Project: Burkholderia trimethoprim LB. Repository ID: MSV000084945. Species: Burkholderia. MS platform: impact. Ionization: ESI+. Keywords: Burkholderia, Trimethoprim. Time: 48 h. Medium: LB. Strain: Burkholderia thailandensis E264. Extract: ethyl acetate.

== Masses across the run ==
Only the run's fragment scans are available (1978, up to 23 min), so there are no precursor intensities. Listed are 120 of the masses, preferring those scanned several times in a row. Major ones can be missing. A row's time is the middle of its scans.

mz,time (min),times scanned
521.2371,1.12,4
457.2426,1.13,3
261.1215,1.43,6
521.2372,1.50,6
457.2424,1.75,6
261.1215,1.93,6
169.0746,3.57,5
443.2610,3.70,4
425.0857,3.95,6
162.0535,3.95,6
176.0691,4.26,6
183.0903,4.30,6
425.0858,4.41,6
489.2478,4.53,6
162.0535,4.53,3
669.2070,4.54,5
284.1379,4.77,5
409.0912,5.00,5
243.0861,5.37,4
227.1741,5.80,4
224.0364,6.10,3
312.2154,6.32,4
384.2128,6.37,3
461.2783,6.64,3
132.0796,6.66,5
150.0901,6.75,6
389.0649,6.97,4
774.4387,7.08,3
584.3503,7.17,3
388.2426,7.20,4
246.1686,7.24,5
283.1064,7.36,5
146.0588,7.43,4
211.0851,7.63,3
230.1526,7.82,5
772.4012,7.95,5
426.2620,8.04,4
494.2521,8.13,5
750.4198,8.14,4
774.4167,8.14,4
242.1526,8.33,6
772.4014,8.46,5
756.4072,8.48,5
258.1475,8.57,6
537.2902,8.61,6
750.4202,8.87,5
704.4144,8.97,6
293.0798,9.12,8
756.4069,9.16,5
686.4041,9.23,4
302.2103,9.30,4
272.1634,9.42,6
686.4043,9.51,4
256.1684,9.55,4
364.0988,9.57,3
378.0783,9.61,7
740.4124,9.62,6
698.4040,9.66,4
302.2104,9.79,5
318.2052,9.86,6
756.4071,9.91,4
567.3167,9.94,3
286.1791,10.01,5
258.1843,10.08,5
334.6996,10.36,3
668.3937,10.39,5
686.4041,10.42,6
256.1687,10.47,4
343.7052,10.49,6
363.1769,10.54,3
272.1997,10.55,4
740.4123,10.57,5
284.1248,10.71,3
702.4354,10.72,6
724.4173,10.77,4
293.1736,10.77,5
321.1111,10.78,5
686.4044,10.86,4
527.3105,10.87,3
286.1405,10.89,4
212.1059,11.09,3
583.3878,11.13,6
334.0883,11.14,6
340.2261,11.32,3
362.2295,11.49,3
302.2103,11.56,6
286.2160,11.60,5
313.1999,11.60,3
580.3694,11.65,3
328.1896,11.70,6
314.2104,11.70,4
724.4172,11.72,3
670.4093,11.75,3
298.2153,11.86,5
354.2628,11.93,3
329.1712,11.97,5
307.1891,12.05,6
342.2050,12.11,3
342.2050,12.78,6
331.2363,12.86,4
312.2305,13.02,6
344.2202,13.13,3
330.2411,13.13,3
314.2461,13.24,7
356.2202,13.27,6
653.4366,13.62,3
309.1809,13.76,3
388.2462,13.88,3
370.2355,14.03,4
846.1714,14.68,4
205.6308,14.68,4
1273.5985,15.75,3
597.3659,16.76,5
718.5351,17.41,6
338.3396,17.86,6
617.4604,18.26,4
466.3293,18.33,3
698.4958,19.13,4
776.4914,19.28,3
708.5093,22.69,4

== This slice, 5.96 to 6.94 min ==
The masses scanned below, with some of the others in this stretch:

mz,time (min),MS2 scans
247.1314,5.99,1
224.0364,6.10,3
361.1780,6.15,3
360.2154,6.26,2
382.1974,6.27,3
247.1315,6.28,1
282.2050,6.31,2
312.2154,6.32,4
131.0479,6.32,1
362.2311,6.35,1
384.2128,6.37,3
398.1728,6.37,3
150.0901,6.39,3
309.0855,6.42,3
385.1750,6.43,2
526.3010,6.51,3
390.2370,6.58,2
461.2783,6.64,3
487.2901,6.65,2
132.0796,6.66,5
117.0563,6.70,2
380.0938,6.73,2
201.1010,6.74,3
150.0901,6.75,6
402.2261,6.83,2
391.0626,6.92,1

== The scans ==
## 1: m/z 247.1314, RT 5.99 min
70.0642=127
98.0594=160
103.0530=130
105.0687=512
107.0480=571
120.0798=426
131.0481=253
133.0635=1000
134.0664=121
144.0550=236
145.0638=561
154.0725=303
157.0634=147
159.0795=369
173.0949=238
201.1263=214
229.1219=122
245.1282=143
Fragment formulas: 133.0635 C9H9O+, 107.0480 C7H7O+. Precursor ion composition C15H19O3+; no structure assigned.

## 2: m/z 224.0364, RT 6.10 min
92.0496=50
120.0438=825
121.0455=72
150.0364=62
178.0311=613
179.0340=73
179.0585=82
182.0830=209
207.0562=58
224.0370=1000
Neutral losses: CH2O2 to 178.0311. Fragments: 178.0311 C9H8NOS+, 150.0364 C8H8NS+, 120.0438 C7H6NO+. Tentatively Dihydroaeruginoic acid, O=C(O)C1CSC(c2ccccc2O)=N1 (C10H9NO3S, [M+H]+).
Ranked candidates for C10H9NO3S [M+H]+: 0.69 Dihydroaeruginoic acid, O=C(O)C1CSC(c2ccccc2O)=N1 | 0.03 O=C(O)C1CN=C(c2ccc(O)cc2)S1 | 0.03 O=C(O)C1CN=C(c2ccccc2O)S1 | 0.25 other

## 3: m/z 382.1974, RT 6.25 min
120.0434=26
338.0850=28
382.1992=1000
Composition C21H29NNaO4+; not identified further. Another ion of the same compound would help confirm this.

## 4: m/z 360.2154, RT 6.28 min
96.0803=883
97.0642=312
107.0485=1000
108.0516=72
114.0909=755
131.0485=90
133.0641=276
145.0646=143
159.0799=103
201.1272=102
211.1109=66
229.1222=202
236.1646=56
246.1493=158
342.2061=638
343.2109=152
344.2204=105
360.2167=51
Composition C21H30NO4+; not identified further.

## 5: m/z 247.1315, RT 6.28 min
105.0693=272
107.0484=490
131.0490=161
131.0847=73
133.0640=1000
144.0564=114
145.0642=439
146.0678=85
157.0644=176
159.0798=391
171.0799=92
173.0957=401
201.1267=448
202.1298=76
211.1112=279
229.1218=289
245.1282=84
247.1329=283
Fragments: 201.1267 C14H17O+, 145.0642 C10H9O+, 133.0640 C9H9O+, 107.0484 C7H7O+. Composition C15H19O3+; not identified further.

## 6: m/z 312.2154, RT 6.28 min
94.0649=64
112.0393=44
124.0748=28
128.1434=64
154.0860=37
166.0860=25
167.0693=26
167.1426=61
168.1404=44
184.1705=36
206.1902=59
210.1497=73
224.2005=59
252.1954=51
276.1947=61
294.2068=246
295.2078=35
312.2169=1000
Composition C17H30NO4+; not identified further.

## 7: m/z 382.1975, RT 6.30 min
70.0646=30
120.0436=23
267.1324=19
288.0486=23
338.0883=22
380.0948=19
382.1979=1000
Likely formula C21H29NO4 ([M+Na]+, ion C21H29NNaO4+). Another ion of the same compound would help confirm this.

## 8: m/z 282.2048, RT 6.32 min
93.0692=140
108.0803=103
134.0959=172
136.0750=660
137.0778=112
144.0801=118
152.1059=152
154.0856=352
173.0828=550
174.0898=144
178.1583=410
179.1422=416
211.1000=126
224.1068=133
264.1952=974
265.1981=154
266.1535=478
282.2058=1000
Likely formula C16H27NO3 ([M+H]+, ion C16H28NO3+).

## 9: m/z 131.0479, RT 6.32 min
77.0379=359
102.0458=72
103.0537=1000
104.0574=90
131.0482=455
Composition C9H7O+; not identified further.

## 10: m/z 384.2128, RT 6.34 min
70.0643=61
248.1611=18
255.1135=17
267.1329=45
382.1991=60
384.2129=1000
Ion formula probably C18H30N3O6+. This scan alone may not settle the call.

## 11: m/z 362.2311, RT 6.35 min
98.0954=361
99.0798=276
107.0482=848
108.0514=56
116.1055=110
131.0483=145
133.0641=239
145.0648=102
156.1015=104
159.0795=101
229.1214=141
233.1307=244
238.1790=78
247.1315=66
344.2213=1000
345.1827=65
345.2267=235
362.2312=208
Likely formula C21H31NO4 ([M+H]+, ion C21H32NO4+).

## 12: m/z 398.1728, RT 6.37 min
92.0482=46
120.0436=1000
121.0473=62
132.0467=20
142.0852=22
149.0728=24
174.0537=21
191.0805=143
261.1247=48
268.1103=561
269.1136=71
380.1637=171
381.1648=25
Likely formula C18H27N3O5S ([M+H]+, ion C18H28N3O5S+).
Ranked candidates for C18H27N3O5S [M+H]+: 0.13 CC(C)(CO)C(O)C(=O)NCCC(=O)NCCSC(=O)c1ccccc1N (in silico) | 0.03 CC(C)(CO)C(O)C(=O)NCCC(=O)NCCSC(=O)c1ccc(N)cc1 (in silico) | 0.84 other

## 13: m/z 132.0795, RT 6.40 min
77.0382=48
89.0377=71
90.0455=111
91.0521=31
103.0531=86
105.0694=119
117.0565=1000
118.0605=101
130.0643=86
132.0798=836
Composition C9H10N+; not identified further.

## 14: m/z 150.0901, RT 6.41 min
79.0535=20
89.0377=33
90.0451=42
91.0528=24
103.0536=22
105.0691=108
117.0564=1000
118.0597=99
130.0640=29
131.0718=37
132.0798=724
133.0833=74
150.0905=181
Likely formula C9H11NO ([M+H]+, ion C9H12NO+).
Ranked candidates for C9H11NO [M+H]+: 0.37 Cathinone, CC(N)C(=O)c1ccccc1 | 0.05 2-amino-1-(4-methylphenyl)ethanone, Cc1ccc(C(=O)CN)cc1 | 0.04 2-(methylamino)-1-phenylethanone, CNCC(=O)c1ccccc1 | 0.54 other

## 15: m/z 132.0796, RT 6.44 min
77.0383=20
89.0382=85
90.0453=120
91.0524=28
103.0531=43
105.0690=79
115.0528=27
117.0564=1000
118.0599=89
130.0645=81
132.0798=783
Composition C9H10N+; not identified further.

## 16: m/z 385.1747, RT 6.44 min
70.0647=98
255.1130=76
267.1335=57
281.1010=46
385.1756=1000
Peaks explained: 267.1335 C13H19N2O4+, 255.1130 C15H15N2O2+, 70.0647 C4H8N+. Ion formula probably C21H25N2O5+.

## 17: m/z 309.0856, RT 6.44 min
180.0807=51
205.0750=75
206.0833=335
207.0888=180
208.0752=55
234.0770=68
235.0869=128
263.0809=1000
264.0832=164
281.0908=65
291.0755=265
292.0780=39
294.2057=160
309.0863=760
Neutral losses: H2O to 291.0755, CH2O2 to 263.0809, C2H2O3 to 235.0869. Assigned ions: 291.0755 C17H11N2O3+, 281.0908 C16H13N2O3+, 263.0809 C16H11N2O2+, 235.0869 C15H11N2O+, 207.0888 C14H11N2+, 205.0750 C14H9N2+. [M+H]+ of C17H12N2O4, probably Flazin, O=C(O)c1cc2c([nH]c3ccccc32)c(-c2ccc(CO)o2)n1.
Ranked candidates for C17H12N2O4 [M+H]+: 0.80 Flazin, O=C(O)c1cc2c([nH]c3ccccc32)c(-c2ccc(CO)o2)n1 | 0.20 other

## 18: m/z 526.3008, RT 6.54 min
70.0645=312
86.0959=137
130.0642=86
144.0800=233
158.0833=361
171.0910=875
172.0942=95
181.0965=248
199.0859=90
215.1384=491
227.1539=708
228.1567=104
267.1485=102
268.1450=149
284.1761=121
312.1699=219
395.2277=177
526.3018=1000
Peaks explained: 227.1539 C15H19N2+, 171.0910 C11H11N2+. Ion formula probably C28H40N5O5+.
Ranked candidates for C28H39N5O5 [M+H]+: 0.11 CC(C)CC1NC(C(=O)NCC(=O)N2CCCC2C(=O)NC(C(=O)O)C(C)C)Cc2c[nH]c3cccc1c23 (in silico) | 0.89 other

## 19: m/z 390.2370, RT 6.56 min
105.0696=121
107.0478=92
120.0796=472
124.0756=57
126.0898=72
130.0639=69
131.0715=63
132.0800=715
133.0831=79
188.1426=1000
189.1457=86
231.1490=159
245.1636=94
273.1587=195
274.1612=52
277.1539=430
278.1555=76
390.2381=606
Fragment formulas: 188.1426 C13H18N+, 132.0800 C9H10N+. Ion formula probably C21H32N3O4+.

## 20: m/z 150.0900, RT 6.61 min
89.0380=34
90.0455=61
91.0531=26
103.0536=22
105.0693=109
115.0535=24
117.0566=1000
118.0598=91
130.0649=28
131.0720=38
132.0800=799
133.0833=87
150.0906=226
Assigned ions: 132.0800 C9H10N+, 105.0693 C8H9+. Likely formula C9H11NO ([M+H]+, ion C9H12NO+).
Ranked candidates for C9H11NO [M+H]+: 0.37 Cathinone, CC(N)C(=O)c1ccccc1 | 0.05 2-amino-1-(4-methylphenyl)ethanone, Cc1ccc(C(=O)CN)cc1 | 0.04 2-(methylamino)-1-phenylethanone, CNCC(=O)c1ccccc1 | 0.54 other

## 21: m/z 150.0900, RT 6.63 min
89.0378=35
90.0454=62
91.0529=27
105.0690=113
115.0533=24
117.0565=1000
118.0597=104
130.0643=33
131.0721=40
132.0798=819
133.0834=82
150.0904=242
Likely formula C9H11NO ([M+H]+, ion C9H12NO+).
Ranked candidates for C9H11NO [M+H]+: 0.37 Cathinone, CC(N)C(=O)c1ccccc1 | 0.05 2-amino-1-(4-methylphenyl)ethanone, Cc1ccc(C(=O)CN)cc1 | 0.04 2-(methylamino)-1-phenylethanone, CNCC(=O)c1ccccc1 | 0.54 other

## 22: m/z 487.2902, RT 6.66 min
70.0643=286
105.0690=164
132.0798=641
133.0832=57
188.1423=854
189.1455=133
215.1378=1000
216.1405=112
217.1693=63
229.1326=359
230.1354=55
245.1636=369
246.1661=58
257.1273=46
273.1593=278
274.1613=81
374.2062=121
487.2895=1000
Fragments: 215.1378 C10H19N2O3+, 188.1423 C13H18N+, 132.0798 C9H10N+. Likely formula C26H38N4O5 ([M+H]+, ion C26H39N4O5+).

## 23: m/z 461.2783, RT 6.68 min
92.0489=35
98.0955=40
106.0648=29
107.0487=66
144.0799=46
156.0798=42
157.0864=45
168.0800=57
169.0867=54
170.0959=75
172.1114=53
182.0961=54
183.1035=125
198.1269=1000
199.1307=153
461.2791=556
Low-mass fragments fit 172.1114 C12H14N+, 170.0959 C12H12N+. Formula candidates: C29H37N2O3+ 0.31. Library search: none.

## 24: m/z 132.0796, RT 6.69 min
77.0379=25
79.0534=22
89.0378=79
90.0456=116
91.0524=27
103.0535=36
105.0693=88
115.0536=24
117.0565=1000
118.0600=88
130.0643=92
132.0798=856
Fragments: 105.0693 C8H9+, 89.0378 C7H5+. Composition C9H10N+; not identified further.

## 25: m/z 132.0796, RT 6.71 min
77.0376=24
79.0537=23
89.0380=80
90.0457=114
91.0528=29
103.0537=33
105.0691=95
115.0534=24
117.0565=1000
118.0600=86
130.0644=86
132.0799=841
Assigned product ions: 105.0691 C8H9+, 89.0380 C7H5+. Composition C9H10N+; not identified further. Class: Indoles and derivatives.

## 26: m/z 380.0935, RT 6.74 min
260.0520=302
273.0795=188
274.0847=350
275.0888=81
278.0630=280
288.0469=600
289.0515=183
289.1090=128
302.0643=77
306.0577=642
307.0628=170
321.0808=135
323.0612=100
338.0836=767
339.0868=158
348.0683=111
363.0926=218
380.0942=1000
Neutral losses: CH4O to 348.0683, C2H2O to 338.0836. Fragments: 338.0836 C19H16NO3S+, 306.0577 C18H12NO2S+, 288.0469 C18H10NOS+. Ion formula probably C21H18NO4S+.

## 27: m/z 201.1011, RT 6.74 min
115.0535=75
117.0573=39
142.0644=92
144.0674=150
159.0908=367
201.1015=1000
Likely formula C12H12N2O ([M+H]+, ion C12H13N2O+).
Ranked candidates for C12H12N2O [M+H]+: 0.12 N-(6-methylquinolin-8-yl)acetamide, CC(=O)Nc1cc(C)cc2cccnc12 | 0.03 N-(5-aminonaphthalen-1-yl)acetamide, CC(=O)Nc1cccc2c(N)cccc12 | 0.85 other

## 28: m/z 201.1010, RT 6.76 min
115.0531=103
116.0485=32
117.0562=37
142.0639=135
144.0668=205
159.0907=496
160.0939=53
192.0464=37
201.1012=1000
Likely formula C12H12N2O ([M+H]+, ion C12H13N2O+).
Ranked candidates for C12H12N2O [M+H]+: 0.27 N-(6-methylquinolin-8-yl)acetamide, CC(=O)Nc1cc(C)cc2cccnc12 | 0.73 other

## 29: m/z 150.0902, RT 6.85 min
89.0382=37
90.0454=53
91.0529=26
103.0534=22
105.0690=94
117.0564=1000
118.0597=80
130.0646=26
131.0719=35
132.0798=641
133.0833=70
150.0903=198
Likely formula C9H11NO ([M+H]+, ion C9H12NO+).
Ranked candidates for C9H11NO [M+H]+: 0.37 Cathinone, CC(N)C(=O)c1ccccc1 | 0.05 2-amino-1-(4-methylphenyl)ethanone, Cc1ccc(C(=O)CN)cc1 | 0.04 2-(methylamino)-1-phenylethanone, CNCC(=O)c1ccccc1 | 0.54 other

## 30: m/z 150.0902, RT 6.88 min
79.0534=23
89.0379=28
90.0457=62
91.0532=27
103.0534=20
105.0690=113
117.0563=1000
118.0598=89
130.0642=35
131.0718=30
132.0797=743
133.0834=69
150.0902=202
Assigned product ions: 132.0797 C9H10N+, 105.0690 C8H9+. Likely formula C9H11NO ([M+H]+, ion C9H12NO+).
Ranked candidates for C9H11NO [M+H]+: 0.37 Cathinone, CC(N)C(=O)c1ccccc1 | 0.05 2-amino-1-(4-methylphenyl)ethanone, Cc1ccc(C(=O)CN)cc1 | 0.04 2-(methylamino)-1-phenylethanone, CNCC(=O)c1ccccc1 | 0.54 other

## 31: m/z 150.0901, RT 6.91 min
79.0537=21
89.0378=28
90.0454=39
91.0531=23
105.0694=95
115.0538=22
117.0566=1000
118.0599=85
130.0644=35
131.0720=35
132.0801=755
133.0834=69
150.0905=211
Assigned ions: 132.0801 C9H10N+, 105.0694 C8H9+. Likely formula C9H11NO ([M+H]+, ion C9H12NO+).
Ranked candidates for C9H11NO [M+H]+: 0.37 Cathinone, CC(N)C(=O)c1ccccc1 | 0.05 2-amino-1-(4-methylphenyl)ethanone, Cc1ccc(C(=O)CN)cc1 | 0.04 2-(methylamino)-1-phenylethanone, CNCC(=O)c1ccccc1 | 0.54 other

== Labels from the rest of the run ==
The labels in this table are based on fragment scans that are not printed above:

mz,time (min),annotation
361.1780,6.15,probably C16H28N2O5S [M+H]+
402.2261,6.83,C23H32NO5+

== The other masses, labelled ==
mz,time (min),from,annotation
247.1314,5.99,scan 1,C15H19O3+
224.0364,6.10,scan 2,"tentatively Dihydroaeruginoic acid, C10H9NO3S [M+H]+"
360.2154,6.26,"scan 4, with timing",probably [M+H]+ of the molecule that gives 382.1974 (C21H29NO4)
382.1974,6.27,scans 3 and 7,probably C21H29NO4 [M+Na]+
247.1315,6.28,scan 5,C15H19O3+
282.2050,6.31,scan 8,probably C16H27NO3 [M+H]+
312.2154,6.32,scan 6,C17H30NO4+
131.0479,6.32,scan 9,C9H7O+
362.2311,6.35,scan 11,probably C21H31NO4 [M+H]+
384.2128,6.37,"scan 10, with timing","tentatively C18H30N3O6+, though it may just be [M+Na]+ of the molecule that gives 362.2311 (C21H31NO4)"
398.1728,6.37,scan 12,probably C18H27N3O5S [M+H]+
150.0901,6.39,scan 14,probably C9H11NO [M+H]+
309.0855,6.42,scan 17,"likely Flazin, C17H12N2O4 [M+H]+"
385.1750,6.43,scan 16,tentatively C21H25N2O5+
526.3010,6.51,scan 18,tentatively C28H40N5O5+
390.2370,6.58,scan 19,tentatively C21H32N3O4+
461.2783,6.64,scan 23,unassigned
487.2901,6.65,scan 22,probably C26H38N4O5 [M+H]+
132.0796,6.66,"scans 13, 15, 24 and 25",C9H10N+
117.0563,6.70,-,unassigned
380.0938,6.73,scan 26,tentatively C21H18NO4S+
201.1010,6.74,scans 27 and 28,probably C12H12N2O [M+H]+
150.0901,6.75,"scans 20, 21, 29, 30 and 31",probably C9H11NO [M+H]+
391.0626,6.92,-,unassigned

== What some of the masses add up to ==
- At 6.27 min, 2 masses probably come from one molecule, C21H29NO4: 382.1974 [M+Na]+ and 360.2154 [M+H]+.